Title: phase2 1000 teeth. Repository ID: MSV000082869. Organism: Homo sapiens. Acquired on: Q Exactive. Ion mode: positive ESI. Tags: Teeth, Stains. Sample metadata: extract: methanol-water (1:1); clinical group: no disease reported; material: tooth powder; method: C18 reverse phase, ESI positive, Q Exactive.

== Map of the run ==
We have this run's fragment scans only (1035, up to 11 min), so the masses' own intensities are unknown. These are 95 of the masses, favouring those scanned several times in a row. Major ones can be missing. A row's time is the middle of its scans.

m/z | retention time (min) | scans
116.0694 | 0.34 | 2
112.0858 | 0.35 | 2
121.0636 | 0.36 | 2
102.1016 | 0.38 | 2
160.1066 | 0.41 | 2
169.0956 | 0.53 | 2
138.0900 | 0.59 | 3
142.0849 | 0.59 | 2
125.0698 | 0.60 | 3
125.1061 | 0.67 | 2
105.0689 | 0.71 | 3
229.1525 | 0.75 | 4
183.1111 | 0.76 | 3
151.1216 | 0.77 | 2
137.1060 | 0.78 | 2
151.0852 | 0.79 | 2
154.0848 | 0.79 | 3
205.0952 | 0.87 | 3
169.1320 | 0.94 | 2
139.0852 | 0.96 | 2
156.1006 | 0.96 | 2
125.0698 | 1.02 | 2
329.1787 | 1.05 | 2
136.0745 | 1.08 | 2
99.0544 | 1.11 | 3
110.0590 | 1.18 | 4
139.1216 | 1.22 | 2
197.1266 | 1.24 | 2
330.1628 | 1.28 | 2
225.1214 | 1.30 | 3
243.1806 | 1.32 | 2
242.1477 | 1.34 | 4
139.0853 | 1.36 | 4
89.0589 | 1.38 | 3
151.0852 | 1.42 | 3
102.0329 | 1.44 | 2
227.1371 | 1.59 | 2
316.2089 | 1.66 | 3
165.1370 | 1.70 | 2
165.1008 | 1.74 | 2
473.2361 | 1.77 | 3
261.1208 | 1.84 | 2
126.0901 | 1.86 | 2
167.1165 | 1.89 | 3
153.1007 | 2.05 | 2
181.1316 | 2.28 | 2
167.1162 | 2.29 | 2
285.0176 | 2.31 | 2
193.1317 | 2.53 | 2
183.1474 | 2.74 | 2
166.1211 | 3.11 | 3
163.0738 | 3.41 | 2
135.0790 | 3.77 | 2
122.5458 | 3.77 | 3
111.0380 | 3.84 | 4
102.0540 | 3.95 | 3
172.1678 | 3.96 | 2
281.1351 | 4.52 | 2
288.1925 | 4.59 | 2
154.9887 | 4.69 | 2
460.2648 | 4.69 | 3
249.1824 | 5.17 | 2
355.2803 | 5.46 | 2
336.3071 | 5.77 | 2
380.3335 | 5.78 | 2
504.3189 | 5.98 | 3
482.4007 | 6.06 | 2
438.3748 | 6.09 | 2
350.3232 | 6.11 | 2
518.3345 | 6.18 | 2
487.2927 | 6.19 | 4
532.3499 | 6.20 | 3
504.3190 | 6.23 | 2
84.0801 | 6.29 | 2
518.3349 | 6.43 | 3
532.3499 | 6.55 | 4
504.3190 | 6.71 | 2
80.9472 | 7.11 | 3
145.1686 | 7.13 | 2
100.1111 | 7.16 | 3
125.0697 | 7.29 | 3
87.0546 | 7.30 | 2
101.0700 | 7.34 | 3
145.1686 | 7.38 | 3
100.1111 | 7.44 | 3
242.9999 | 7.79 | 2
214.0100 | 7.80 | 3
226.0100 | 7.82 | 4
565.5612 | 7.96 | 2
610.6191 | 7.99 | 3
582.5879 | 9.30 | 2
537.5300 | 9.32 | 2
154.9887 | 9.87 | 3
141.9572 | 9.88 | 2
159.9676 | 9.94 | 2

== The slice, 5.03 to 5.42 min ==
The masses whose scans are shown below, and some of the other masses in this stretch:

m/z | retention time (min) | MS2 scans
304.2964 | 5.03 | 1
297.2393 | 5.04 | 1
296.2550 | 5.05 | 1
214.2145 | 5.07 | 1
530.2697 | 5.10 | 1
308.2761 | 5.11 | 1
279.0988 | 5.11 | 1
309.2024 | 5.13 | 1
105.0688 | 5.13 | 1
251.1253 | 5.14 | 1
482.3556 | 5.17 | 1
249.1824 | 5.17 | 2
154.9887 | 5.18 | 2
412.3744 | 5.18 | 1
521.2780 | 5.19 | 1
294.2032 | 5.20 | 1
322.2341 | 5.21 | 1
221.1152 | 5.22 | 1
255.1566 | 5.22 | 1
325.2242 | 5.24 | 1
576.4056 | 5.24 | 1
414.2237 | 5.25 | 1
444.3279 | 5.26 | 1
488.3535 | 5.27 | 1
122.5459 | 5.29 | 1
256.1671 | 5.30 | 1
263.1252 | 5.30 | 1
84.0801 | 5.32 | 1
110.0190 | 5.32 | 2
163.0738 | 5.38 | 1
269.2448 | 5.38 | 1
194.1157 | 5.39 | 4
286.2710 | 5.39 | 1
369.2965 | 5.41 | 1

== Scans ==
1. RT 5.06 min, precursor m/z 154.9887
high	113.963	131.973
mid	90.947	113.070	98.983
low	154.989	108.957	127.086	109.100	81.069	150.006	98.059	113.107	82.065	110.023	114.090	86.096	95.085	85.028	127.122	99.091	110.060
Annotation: Reads as inorganic or metal-containing ion.

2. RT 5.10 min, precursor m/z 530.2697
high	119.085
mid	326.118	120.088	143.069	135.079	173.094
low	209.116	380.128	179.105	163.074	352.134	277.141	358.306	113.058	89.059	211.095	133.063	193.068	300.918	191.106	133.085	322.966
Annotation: Assigned product ions: 173.094 C12H13O+, 143.069 C7H11O3+, 135.079 C9H11O+, 119.085 C9H11+. Tentatively C=C(C)C(=O)OCC(O)COc1ccc(C(C)(C)c2ccc(OCC(O)COC(=O)C(=C)C)cc2)cc1 (C29H36O8, [M+NH4]+).
Structure candidates for C29H36O8 [M+NH4]+, most likely first: C=C(C)C(=O)OCC(O)COc1ccc(C(C)(C)c2ccc(OCC(O)COC(=O)C(=C)C)cc2)cc1 (65%) | CC=CC(=O)OCC(O)COc1ccc(C(C)(C)c2ccc(OCC(O)COC(=O)C=CC)cc2)cc1 (16%) | C=C(C)C(=O)OC(C)(O)COc1ccc(C(C)(C)c2ccc(OCC(C)(O)OC(=O)C(=C)C)cc2)cc1 (5%) | C=C(C)C(=O)OC(Oc1ccc(C(C)(C)c2ccc(OC(OC(=O)C(=C)C)C(C)O)cc2)cc1)C(C)O (4%) | none of these (10%)

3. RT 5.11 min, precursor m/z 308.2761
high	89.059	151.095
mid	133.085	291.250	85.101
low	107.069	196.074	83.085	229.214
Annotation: Losses from the precursor: NH3 to 291.250. [M+NH4]+ of C16H34O4; a weak lead is 2-[2-(2-decoxyethoxy)ethoxy]ethanol, CCCCCCCCCCOCCOCCOCCO or something close to it. Likely class: Organooxygen compounds.

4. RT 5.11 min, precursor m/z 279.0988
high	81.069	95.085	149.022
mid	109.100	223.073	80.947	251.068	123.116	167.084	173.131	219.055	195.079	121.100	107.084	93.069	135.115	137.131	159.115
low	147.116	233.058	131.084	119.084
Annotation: Losses from the precursor: C2H4 to 251.068. Fragments with one fitting formula: 123.116 C9H15+, 121.100 C9H13+, 109.100 C8H13+, 95.085 C7H11+, 81.069 C6H9+. Candidate ion formulas, none certain: C18H15O3+, score 0.84. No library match.

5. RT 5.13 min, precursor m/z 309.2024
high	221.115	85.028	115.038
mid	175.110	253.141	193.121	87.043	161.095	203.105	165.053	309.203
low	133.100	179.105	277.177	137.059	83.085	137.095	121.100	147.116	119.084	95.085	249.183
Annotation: Losses from the precursor: C4H8 to 253.141. Assigned product ions: 221.115 C13H17O3+, 175.110 C12H15O+, 115.038 C5H7O3+, 85.028 C4H5O2+. C18H29O4+; most likely C18H28O4 as [M+H]+. No structure assigned.

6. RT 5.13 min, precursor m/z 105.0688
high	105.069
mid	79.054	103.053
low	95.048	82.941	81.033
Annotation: Ion formula C8H9+; adduct and structure open.

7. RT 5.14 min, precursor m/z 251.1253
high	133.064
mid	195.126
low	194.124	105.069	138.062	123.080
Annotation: C14H19O4+; most likely C14H18O4 as [M+H]+. No structure assigned.

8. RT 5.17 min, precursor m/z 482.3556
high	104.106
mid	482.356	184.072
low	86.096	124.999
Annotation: Peaks explained: 184.072 C5H15NO4P+, 124.999 C2H6O4P+, 104.106 C5H14NO+, 86.096 C5H12N+. Likely the lipid LPC O-16:0 (C24H52NO6P, [M+H]+).

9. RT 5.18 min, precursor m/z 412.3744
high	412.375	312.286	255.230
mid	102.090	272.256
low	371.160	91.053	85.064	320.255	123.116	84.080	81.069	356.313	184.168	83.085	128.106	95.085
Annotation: C25H50NO3+; most likely C25H49NO3 as [M+H]+. No structure assigned.
Structure candidates for C25H49NO3 [M+H]+, most likely first: CCCCCCCCCCCCCC(=O)OCCN1C(C)(C)CC(O)CC1(C)C (in silico) (18%) | none of these (82%)

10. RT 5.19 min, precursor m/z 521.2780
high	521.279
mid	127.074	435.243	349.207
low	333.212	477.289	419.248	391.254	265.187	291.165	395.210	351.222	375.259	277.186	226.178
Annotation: Losses from the precursor: CO2 to 477.289. [M+Na]+ of C25H42N2O8; a weak lead is C=C(C)C(=O)OCC(C)OC(=O)NCC(C)(C)CC(C)CCNC(=O)OCC(C)OC(=O)C(=C)C or something close to it.

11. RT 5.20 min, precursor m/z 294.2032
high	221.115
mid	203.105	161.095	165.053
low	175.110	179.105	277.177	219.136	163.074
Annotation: Fragment formulas: 221.115 C13H17O3+, 165.053 C9H9O3+, 161.095 C11H13O+. Ion formula C17H28NO3+; adduct and structure open.

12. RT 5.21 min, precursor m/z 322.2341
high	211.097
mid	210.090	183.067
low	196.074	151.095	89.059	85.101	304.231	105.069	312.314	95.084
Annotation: Ion formula probably C19H32NO3+. A better scan would help confirm this. Much of the strong signal is not assigned to this ion.

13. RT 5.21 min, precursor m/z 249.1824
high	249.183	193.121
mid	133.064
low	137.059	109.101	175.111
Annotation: Ion formula C16H25O2+; adduct and structure open.

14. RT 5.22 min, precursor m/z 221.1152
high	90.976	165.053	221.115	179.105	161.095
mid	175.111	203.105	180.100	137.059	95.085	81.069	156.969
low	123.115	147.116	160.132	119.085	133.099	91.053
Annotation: Losses from the precursor: C2H2O to 179.105, CH2O2 to 175.111, C4H8 to 165.053, C2H4O2 to 161.095. Ion formula C13H17O3+; adduct and structure open.

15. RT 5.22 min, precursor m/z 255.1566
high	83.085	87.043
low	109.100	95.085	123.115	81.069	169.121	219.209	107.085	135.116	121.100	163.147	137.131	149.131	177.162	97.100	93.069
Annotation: Ion formula C14H23O4+; adduct and structure open.

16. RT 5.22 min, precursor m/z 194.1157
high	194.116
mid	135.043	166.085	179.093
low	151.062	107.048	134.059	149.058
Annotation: Ion formula C11H16NO2+; adduct and structure open.
Structure candidates, most likely first: Ethyl 4-(dimethylamino)benzoate, CCOC(=O)c1ccc(N(C)C)cc1 as [M+H]+ (24%) | 2-ethoxy-4-[1-hydroxy-2-(methylamino)ethyl]phenol, CCOc1cc(C(O)CNC)ccc1O as [M+H-H2O]+ (7%) | none of these (69%)

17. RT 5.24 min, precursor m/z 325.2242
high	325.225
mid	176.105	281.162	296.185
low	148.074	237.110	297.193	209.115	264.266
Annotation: Ion formula C21H29N2O+; adduct and structure open.

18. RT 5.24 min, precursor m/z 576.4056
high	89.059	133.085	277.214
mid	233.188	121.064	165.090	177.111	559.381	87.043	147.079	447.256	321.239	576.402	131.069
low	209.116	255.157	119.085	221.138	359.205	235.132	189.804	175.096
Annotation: Fragment formulas: 277.214 C18H29O2+, 233.188 C16H25O+, 165.090 C10H13O2+, 133.085 C6H13O3+, 121.064 C8H9O+, 89.059 C4H9O2+. Tentatively Anapoe-X-114, CC(C)(C)CC(C)(C)c1ccc(OCCOCCOCCOCCOCCOCCOCCOCCO)cc1 (C30H54O9, [M+NH4]+).
Structure candidates for C30H54O9 [M+NH4]+, most likely first: Anapoe-X-114, CC(C)(C)CC(C)(C)c1ccc(OCCOCCOCCOCCOCCOCCOCCOCCO)cc1 (53%) | CCCCCCCCc1ccc(OCCOCCOCCOCCOCCOCCOCCOCCO)cc1 (11%) | none of these (36%)

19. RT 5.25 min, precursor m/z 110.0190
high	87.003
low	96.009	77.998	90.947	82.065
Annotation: Reads as inorganic or metal-containing ion.

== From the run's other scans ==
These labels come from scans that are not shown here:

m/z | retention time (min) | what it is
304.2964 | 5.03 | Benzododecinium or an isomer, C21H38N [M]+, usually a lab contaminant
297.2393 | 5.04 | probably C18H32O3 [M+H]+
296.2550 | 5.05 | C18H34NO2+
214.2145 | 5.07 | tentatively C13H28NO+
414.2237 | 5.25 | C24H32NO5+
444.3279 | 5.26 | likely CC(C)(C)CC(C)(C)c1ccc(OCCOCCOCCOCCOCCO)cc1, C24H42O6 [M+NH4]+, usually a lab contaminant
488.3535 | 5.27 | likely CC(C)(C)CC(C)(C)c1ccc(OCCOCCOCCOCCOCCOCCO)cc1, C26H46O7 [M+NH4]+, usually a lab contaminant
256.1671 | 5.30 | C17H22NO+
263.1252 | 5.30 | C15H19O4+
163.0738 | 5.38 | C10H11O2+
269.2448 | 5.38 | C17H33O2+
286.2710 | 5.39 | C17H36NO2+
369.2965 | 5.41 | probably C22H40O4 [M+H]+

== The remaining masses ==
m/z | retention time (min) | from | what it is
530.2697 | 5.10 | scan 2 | tentatively C=C(C)C(=O)OCC(O)COc1ccc(C(C)(C)c2ccc(OCC(O)COC(=O)C(=C)C)cc2)cc1, C29H36O8 [M+NH4]+, usually a lab contaminant
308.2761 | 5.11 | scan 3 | tentatively 2-[2-(2-decoxyethoxy)ethoxy]ethanol or an isomer, C16H34O4 [M+NH4]+, usually a lab contaminant
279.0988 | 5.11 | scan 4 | unlabelled
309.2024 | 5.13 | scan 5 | probably C18H28O4 [M+H]+
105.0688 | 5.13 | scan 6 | C8H9+
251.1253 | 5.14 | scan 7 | probably C14H18O4 [M+H]+
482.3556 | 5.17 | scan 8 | likely LPC O-16:0, C24H52NO6P [M+H]+
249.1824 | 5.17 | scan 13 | C16H25O2+
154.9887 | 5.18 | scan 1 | probably an inorganic or metal-containing ion
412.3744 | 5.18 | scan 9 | probably C25H49NO3 [M+H]+
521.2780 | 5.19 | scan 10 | tentatively C=C(C)C(=O)OCC(C)OC(=O)NCC(C)(C)CC(C)CCNC(=O)OCC(C)OC(=O)C(=C)C or an isomer, C25H42N2O8 [M+Na]+
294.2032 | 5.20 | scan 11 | C17H28NO3+
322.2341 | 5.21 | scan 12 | tentatively C19H32NO3+ (the spectrum may be mixed)
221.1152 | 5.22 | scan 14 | C13H17O3+
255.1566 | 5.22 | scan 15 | C14H23O4+
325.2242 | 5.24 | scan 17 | C21H29N2O+
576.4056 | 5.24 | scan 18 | tentatively Anapoe-X-114, C30H54O9 [M+NH4]+, usually a lab contaminant
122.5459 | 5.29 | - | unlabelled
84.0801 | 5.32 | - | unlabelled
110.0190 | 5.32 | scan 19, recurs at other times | probably an inorganic or metal-containing ion (perhaps background, or a peak's tail)
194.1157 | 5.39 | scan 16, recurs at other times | C11H16NO2+ (perhaps background, or a peak's tail)